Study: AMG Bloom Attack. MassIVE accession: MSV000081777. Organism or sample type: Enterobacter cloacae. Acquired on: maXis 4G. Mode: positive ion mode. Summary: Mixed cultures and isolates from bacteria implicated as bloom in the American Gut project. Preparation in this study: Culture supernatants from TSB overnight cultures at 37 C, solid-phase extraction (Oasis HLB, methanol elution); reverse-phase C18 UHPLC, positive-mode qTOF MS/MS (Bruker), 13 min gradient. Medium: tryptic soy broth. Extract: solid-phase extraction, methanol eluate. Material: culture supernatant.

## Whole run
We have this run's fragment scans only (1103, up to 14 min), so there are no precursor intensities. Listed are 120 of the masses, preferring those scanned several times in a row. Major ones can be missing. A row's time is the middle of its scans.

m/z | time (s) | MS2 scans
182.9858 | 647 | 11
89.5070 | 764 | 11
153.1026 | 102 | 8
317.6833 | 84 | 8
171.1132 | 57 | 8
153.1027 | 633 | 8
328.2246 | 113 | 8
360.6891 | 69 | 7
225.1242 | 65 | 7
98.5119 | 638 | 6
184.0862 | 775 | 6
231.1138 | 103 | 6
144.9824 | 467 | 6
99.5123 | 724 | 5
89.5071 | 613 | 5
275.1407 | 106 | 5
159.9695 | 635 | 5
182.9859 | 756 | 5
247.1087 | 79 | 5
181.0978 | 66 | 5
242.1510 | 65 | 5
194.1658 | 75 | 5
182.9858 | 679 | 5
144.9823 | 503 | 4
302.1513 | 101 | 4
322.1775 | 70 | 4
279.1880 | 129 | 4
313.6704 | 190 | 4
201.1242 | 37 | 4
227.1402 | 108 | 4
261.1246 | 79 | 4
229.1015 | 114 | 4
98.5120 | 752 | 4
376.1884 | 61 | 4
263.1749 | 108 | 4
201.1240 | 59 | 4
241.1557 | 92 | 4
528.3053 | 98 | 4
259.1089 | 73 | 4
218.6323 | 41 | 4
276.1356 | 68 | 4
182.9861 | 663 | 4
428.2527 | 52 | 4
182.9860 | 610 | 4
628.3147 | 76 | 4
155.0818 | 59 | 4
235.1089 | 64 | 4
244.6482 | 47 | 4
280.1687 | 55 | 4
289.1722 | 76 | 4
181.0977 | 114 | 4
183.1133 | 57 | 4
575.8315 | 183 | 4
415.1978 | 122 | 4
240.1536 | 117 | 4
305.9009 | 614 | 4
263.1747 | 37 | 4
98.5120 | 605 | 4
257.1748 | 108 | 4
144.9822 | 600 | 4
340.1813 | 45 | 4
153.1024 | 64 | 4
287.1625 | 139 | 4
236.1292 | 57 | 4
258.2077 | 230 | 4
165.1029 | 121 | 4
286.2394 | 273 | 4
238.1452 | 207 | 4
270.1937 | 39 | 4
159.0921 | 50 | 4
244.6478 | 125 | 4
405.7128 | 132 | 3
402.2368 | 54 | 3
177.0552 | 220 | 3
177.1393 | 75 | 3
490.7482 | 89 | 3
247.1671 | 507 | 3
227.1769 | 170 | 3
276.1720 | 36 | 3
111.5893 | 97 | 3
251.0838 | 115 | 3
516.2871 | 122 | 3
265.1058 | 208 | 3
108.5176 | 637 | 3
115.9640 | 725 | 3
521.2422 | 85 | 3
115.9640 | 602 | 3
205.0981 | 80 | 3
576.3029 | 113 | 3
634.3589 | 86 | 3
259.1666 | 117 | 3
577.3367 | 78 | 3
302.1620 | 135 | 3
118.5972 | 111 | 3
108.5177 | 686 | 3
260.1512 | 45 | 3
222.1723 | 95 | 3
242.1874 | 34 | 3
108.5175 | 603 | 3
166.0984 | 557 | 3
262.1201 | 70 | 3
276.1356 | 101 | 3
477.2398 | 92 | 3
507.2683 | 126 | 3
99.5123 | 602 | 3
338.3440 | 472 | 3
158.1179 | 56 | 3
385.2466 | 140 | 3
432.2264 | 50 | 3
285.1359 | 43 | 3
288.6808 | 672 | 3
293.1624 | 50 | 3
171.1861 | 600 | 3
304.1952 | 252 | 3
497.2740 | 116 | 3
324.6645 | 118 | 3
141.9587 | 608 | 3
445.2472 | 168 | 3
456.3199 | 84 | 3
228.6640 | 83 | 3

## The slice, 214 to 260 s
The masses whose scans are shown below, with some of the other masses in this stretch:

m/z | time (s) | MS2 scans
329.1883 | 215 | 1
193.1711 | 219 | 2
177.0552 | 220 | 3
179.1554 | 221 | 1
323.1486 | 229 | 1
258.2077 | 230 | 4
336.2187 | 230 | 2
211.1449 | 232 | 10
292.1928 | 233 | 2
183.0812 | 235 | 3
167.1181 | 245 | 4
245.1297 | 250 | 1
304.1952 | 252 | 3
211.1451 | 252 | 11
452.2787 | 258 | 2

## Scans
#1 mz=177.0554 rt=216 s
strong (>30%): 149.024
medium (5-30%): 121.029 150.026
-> Tentatively Monoethyl phthalate, CCOC(=O)c1ccccc1C(=O)O (C10H10O4, [M+H-H2O]+). Confidence 0.60. Class: Benzene and substituted derivatives.
Candidates for C10H10O4 [M+H-H2O]+, with the chance of each:
  Monoethyl phthalate, CCOC(=O)c1ccccc1C(=O)O, p=0.60
  something else, p=0.40
Fragment ions:
  m/z 121.029 C7H5O2+ (loss of C3H4O)
  m/z 149.024 C8H5O3+ (loss of C2H4)

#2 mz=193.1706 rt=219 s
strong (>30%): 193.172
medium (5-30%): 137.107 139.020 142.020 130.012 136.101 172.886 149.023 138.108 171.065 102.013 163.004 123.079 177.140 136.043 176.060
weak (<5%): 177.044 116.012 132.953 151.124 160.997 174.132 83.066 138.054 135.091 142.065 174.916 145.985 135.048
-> Mass differences fit C3H6 to 151.124, C4H8 to 137.107. Fragments with one fitting formula: 151.124 C9H15N2+.

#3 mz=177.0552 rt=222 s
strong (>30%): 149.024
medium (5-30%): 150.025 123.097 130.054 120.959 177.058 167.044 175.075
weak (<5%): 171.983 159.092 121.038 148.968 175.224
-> Tentatively Monoethyl phthalate, CCOC(=O)c1ccccc1C(=O)O (C10H10O4, [M+H-H2O]+). This scan alone may not settle the call. Confidence 0.70.
Candidates for C10H10O4 [M+H-H2O]+, with the chance of each:
  Monoethyl phthalate, CCOC(=O)c1ccccc1C(=O)O, p=0.70
  something else, p=0.30
Fragment ions:
  m/z 149.024 C8H5O3+ (loss of C2H4)

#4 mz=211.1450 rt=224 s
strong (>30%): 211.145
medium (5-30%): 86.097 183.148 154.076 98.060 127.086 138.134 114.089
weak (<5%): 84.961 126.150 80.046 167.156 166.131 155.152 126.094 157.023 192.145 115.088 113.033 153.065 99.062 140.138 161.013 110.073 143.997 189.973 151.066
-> [M+H]+ of C11H18N2O2; a weak lead is Cyclo(proline-leucine), CC(C)CC1NC(=O)C2CCCN2C1=O or something close to it. Confidence 0.59. Class: Carboxylic acids and derivatives.
Fragment ions:
  m/z 86.097 C5H12N+
  m/z 98.060 C5H8NO+
  m/z 113.033 C4H5N2O2+ (loss of C7H14)
  m/z 127.086 C6H11N2O+ (loss of C5H8O)
  m/z 153.065 C7H9N2O2+ (loss of C4H10)
  m/z 155.152 C9H19N2+ (loss of C2O2)
  m/z 183.148 C10H19N2O+ (loss of CO)
  m/z 211.145 precursor

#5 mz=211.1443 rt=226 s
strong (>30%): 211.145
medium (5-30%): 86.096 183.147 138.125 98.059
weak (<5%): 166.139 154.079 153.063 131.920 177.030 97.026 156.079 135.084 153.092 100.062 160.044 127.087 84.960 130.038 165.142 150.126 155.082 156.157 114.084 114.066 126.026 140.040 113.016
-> Composition C11H19N2O2+; not identified further.

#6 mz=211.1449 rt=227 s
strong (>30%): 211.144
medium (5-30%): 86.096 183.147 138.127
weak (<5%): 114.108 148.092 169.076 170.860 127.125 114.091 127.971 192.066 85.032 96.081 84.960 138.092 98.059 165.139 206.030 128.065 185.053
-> Ion C11H19N2O2+, likely [M+H]+ of C11H18N2O2; structure open. Confidence 0.84. Class: Carboxylic acids and derivatives.
Candidates for C11H18N2O2 [M+H]+, with the chance of each:
  Cyclo(proline-leucine), CC(C)CC1NC(=O)C2CCCN2C1=O, p=0.21
  CCCCC1NC(=O)C2CCCN2C1=O, p=0.05
  something else, p=0.74
Fragment ions:
  m/z 86.096 C5H12N+
  m/z 96.081 C6H10N+
  m/z 98.059 C5H8NO+
  m/z 114.091 C6H12NO+ (loss of C5H7NO)
  m/z 138.092 C8H12NO+ (loss of C3H7NO)
  m/z 138.127 C9H16N+ (loss of C2H3NO2)
  m/z 165.139 C10H17N2+ (loss of CH2O2)
  m/z 183.147 C10H19N2O+ (loss of CO)
  m/z 211.144 precursor

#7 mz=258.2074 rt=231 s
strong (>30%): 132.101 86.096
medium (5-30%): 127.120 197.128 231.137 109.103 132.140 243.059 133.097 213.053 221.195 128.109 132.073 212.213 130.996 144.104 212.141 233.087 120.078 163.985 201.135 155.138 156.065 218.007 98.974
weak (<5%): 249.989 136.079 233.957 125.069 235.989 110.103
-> [M+H]+ of C14H27NO3; a weak lead is Leu-C8:0, CCCCCCCC(=O)NC(CC(C)C)C(=O)O or something close to it. Confidence 0.58.
Candidates for C14H27NO3 [M+H]+, with the chance of each:
  Leu-C8:0, CCCCCCCC(=O)NC(CC(C)C)C(=O)O, p=0.21
  2-(octanoylamino)hexanoic acid, CCCCCCCC(=O)NC(CCCC)C(=O)O, p=0.06
  something else, p=0.73
Fragment ions:
  m/z 86.096 C5H12N+
  m/z 132.101 C6H14NO2+

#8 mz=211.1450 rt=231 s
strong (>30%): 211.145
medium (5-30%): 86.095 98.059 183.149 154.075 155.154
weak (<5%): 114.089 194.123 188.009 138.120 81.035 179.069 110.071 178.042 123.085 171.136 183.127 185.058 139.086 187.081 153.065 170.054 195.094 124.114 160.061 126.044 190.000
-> [M+H]+ of C11H18N2O2; a weak lead is Cyclo(proline-leucine), CC(C)CC1NC(=O)C2CCCN2C1=O or something close to it. Confidence 0.57. Class: Carboxylic acids and derivatives.
Fragment ions:
  m/z 81.035 C5H5O+
  m/z 86.095 C5H12N+
  m/z 98.059 C5H8NO+
  m/z 139.086 C7H11N2O+ (loss of C4H8O)
  m/z 153.065 C7H9N2O2+ (loss of C4H10)
  m/z 155.154 C9H19N2+ (loss of C2O2)
  m/z 171.136 C10H19O2+ (loss of CN2)
  m/z 183.149 C10H19N2O+ (loss of CO)
  m/z 211.145 precursor

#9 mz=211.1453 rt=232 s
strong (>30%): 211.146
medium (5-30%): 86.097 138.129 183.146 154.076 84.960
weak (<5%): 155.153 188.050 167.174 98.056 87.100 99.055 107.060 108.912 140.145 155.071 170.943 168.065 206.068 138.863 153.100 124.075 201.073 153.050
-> Fragments with one fitting formula: 138.129 C9H16N+, 99.055 C4H7N2O+, 86.097 C5H12N+.

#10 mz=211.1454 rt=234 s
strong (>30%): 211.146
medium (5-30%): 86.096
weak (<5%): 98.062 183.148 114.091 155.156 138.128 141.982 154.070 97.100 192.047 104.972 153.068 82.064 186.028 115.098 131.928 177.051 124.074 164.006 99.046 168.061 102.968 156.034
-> [M+H]+ of C11H18N2O2; a weak lead is Cyclo(proline-leucine), CC(C)CC1NC(=O)C2CCCN2C1=O or something close to it.

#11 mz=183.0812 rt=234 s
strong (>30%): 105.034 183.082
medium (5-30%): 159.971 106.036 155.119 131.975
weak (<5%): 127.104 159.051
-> Mass differences fit C6H6 to 105.034. Formula candidates: C13H11O+ 0.43.

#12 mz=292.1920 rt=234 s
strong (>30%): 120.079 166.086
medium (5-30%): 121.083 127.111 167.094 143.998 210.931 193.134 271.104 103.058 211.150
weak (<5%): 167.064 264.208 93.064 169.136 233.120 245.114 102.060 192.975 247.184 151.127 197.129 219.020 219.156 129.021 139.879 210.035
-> Ion C17H26NO3+, likely [M+H]+ of C17H25NO3; structure open. This scan alone may not settle the call. Confidence 0.90.
Candidates for C17H25NO3 [M+H]+, with the chance of each:
  Phe-C8:0, CCCCCCCC(=O)NC(Cc1ccccc1)C(=O)O, p=0.19
  CC(C)CCCCC(=O)NC(Cc1ccccc1)C(=O)O (in silico), p=0.03
  something else, p=0.78
Fragment ions:
  m/z 120.079 C8H10N+
  m/z 127.111 C8H15O+
  m/z 166.086 C9H12NO2+

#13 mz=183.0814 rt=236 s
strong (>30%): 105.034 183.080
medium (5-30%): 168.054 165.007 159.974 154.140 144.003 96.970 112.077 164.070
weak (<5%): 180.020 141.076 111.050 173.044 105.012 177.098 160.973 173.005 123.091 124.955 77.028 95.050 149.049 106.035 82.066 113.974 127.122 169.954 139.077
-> Tentatively Benzophenone, O=C(c1ccccc1)c1ccccc1 (C13H10O, [M+H]+). Confidence 0.61.
Candidates for C13H10O [M+H]+, with the chance of each:
  Benzophenone, O=C(c1ccccc1)c1ccccc1, p=0.61
  something else, p=0.39
Fragment ions:
  m/z 105.034 C7H5O+ (loss of C6H6)
  m/z 183.080 precursor

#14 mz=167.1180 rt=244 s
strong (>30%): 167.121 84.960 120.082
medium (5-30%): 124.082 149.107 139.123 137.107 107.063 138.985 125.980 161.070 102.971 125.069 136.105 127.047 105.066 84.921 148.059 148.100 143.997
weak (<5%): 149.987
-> Mass differences fit H2O to 149.107, CO to 139.123, CH2O to 137.107, C3H6 to 125.069. Fragments with one fitting formula: 139.123 C8H15N2+.

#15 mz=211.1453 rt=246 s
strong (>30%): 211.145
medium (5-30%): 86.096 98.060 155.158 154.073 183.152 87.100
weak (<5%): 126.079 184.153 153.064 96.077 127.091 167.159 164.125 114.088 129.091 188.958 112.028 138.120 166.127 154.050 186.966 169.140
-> [M+H]+ of C11H18N2O2; a weak lead is Cyclo(proline-leucine), CC(C)CC1NC(=O)C2CCCN2C1=O or something close to it. Confidence 0.65. Class: Carboxylic acids and derivatives.
Candidates for C11H18N2O2 [M+H]+, with the chance of each:
  Cyclo(proline-leucine), CC(C)CC1NC(=O)C2CCCN2C1=O, p=0.43
  CCCCC1NC(=O)C2CCCN2C1=O, p=0.06
  something else, p=0.51
Fragment ions:
  m/z 86.096 C5H12N+
  m/z 98.060 C5H8NO+
  m/z 129.091 C7H13O2+ (loss of C4H6N2)
  m/z 153.064 C7H9N2O2+ (loss of C4H10)
  m/z 211.145 precursor

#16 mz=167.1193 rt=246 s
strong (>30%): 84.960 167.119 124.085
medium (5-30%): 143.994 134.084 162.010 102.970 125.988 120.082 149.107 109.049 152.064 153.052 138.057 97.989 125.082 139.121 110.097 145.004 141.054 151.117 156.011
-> Tentative composition C9H15N2O+. This scan alone may not settle the call. Much of the strong signal is not assigned to this ion.

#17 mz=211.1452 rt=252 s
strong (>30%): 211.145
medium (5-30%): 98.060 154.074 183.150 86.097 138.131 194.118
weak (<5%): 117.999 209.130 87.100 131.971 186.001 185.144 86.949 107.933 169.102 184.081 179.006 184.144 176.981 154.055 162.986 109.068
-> [M+H]+ of C11H18N2O2; a weak lead is Cyclo(proline-leucine), CC(C)CC1NC(=O)C2CCCN2C1=O or something close to it. Confidence 0.65. Class: Carboxylic acids and derivatives.
Candidates for C11H18N2O2 [M+H]+, with the chance of each:
  Cyclo(proline-leucine), CC(C)CC1NC(=O)C2CCCN2C1=O, p=0.43
  something else, p=0.57
Fragment ions:
  m/z 86.097 C5H12N+
  m/z 98.060 C5H8NO+
  m/z 183.150 C10H19N2O+ (loss of CO)
  m/z 194.118 C11H16NO2+ (loss of NH3)
  m/z 211.145 precursor

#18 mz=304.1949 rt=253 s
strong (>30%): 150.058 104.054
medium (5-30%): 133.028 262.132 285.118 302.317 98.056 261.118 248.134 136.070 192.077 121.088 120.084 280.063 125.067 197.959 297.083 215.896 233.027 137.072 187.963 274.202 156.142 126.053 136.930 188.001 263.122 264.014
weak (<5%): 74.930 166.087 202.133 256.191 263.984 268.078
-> [M+H]+ of C15H29NO3S; probably 2-(decanoylamino)-4-methylsulfanylbutanoic acid, CCCCCCCCCC(=O)NC(CCSC)C(=O)O or a near isomer. Confidence 0.75. Class: Carboxylic acids and derivatives.
Candidates for C15H29NO3S [M+H]+, with the chance of each:
  2-(decanoylamino)-4-methylsulfanylbutanoic acid, CCCCCCCCCC(=O)NC(CCSC)C(=O)O, p=0.43
  something else, p=0.57
Fragment ions:
  m/z 104.054 C4H10NS+
  m/z 120.084 C5H14NS+
  m/z 150.058 C5H12NO2S+
  m/z 166.087 C9H12NO2+

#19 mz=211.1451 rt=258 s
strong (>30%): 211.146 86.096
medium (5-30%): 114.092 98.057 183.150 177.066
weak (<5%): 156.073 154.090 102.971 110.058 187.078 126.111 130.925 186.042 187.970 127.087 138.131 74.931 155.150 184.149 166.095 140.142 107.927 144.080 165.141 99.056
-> [M+H]+ of C11H18N2O2; a weak lead is Cyclo(proline-leucine), CC(C)CC1NC(=O)C2CCCN2C1=O or something close to it. Confidence 0.55. Class: Carboxylic acids and derivatives.
Candidates for C11H18N2O2 [M+H]+, with the chance of each:
  Cyclo(proline-leucine), CC(C)CC1NC(=O)C2CCCN2C1=O, p=0.34
  CCCCC1NC(=O)C2CCCN2C1=O, p=0.04
  something else, p=0.62
Fragment ions:
  m/z 86.096 C5H12N+
  m/z 99.056 C4H7N2O+
  m/z 110.058 C6H8NO+
  m/z 114.092 C6H12NO+ (loss of C5H7NO)
  m/z 127.087 C6H11N2O+ (loss of C5H8O)
  m/z 140.142 C9H18N+ (loss of C2HNO2)
  m/z 144.080 C10H10N+
  m/z 183.150 C10H19N2O+ (loss of CO)
  m/z 211.146 precursor

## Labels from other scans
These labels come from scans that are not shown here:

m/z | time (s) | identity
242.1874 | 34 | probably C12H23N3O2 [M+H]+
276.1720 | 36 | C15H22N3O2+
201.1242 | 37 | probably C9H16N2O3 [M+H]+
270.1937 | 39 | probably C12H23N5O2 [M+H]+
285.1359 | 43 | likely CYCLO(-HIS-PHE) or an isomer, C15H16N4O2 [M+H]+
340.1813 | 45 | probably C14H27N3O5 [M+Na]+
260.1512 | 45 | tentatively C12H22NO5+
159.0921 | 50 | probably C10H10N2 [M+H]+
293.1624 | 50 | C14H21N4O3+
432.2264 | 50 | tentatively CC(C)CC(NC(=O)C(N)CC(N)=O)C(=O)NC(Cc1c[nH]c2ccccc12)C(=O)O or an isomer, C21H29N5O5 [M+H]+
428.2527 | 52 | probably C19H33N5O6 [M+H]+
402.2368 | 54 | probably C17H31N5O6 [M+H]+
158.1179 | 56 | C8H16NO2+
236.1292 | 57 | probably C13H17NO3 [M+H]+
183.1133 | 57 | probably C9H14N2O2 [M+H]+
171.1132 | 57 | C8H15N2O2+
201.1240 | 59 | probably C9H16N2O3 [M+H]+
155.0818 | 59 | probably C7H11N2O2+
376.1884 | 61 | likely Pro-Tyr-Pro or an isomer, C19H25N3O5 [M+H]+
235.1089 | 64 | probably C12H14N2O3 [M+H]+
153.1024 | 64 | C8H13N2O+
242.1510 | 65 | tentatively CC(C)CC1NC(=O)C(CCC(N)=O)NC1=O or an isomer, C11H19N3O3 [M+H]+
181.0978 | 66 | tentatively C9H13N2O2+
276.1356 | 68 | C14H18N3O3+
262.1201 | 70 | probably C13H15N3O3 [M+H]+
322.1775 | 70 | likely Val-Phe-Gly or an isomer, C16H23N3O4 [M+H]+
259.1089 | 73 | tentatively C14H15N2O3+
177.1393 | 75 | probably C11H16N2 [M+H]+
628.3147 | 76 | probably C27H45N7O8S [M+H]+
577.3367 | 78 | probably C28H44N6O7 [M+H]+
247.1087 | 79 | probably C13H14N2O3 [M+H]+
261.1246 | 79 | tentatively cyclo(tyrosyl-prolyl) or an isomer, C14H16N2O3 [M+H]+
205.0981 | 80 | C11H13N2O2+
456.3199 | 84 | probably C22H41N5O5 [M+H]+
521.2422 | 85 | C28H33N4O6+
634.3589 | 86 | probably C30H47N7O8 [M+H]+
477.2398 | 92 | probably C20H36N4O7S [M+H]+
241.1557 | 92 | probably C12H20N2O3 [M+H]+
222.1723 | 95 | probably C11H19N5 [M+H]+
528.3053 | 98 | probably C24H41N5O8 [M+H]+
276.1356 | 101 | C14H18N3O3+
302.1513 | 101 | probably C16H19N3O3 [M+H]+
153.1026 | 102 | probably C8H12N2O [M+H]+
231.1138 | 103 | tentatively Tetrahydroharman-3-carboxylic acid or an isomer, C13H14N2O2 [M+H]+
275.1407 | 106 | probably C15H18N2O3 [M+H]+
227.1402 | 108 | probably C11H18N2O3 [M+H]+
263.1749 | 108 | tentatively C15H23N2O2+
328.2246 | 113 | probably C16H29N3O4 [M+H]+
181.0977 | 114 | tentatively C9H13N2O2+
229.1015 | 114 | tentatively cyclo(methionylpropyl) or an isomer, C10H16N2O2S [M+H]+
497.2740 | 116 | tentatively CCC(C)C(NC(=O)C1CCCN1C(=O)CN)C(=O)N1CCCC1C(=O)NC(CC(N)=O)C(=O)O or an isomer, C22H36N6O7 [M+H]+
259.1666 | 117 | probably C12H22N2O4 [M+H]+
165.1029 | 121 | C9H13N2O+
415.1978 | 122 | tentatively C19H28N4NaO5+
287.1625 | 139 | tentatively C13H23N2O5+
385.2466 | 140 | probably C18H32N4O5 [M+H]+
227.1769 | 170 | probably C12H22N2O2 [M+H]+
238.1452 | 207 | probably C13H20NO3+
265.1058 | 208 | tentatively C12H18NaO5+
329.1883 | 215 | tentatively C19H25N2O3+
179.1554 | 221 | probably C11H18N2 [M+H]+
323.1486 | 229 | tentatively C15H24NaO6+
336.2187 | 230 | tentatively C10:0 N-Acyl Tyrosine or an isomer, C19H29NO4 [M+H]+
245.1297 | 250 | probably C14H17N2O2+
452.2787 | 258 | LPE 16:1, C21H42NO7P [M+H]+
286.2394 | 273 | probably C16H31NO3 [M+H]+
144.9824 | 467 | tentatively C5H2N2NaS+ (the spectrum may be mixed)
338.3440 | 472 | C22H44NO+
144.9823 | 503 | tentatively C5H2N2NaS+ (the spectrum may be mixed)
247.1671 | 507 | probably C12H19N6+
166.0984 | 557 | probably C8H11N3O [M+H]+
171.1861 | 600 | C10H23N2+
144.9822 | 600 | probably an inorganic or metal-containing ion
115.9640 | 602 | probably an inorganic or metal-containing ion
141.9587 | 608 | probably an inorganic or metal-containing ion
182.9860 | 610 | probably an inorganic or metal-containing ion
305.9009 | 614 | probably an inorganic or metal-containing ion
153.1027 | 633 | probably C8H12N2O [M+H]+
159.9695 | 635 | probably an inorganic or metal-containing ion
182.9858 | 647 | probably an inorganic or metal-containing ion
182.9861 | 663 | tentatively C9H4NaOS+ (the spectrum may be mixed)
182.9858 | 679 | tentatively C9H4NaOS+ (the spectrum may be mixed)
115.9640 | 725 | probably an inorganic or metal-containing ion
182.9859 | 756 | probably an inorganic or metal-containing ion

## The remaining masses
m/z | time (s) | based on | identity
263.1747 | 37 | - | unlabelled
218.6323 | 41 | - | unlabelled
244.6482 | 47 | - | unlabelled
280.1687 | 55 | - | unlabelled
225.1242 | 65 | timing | probably [M+H-NH3]+ of the molecule that gives 242.1510 (tentatively CC(C)CC1NC(=O)C(CCC(N)=O)NC1=O or an isomer)
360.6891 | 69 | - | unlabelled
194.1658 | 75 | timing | probably [M+NH4]+ of the molecule that gives 177.1393 (C11H16N2)
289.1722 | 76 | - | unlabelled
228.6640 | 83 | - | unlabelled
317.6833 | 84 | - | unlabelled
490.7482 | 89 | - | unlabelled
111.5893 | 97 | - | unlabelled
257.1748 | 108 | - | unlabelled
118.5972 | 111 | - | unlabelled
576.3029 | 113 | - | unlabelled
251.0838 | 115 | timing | probably [M+Na]+ of the molecule that gives 229.1015 (tentatively cyclo(methionylpropyl) or an isomer)
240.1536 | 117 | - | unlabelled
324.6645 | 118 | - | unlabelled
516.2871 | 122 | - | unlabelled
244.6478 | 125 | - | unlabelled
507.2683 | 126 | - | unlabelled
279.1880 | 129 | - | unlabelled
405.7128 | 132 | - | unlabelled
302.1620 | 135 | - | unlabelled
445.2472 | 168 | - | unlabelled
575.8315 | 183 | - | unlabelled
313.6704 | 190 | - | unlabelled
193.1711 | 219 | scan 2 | unlabelled
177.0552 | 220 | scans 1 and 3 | tentatively Monoethyl phthalate, C10H10O4 [M+H-H2O]+, usually a lab contaminant
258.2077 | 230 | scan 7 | tentatively Leu-C8:0 or an isomer, C14H27NO3 [M+H]+
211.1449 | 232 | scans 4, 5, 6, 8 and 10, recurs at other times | tentatively Cyclo(proline-leucine) or an isomer, C11H18N2O2 [M+H]+ (perhaps background, or a peak's tail)
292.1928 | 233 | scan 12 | probably C17H25NO3 [M+H]+
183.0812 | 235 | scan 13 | tentatively Benzophenone, C13H10O [M+H]+, usually a lab contaminant
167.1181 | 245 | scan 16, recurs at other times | tentatively C9H15N2O+ (the spectrum may be mixed) (perhaps background, or a peak's tail)
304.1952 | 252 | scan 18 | likely 2-(decanoylamino)-4-methylsulfanylbutanoic acid or an isomer, C15H29NO3S [M+H]+
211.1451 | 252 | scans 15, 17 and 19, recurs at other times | tentatively Cyclo(proline-leucine) or an isomer, C11H18N2O2 [M+H]+ (perhaps background, or a peak's tail)
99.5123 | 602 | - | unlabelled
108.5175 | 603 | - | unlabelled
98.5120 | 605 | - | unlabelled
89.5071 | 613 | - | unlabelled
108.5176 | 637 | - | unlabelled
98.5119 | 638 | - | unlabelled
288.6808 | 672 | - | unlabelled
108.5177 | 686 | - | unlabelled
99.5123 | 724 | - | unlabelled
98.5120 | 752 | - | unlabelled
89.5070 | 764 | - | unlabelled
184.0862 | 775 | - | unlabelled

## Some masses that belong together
- At 65 s, 2 masses probably come from one molecule, tentatively CC(C)CC1NC(=O)C(CCC(N)=O)NC1=O or an isomer (C11H19N3O3): 242.1510 [M+H]+ and 225.1242 [M+H-NH3]+.
- At 75 s, 2 masses probably come from one molecule, C11H16N2: 177.1393 [M+H]+ and 194.1658 [M+NH4]+.
- At 114 s, 2 masses probably come from one molecule, tentatively cyclo(methionylpropyl) or an isomer (C10H16N2O2S): 229.1015 [M+H]+ and 251.0838 [M+Na]+.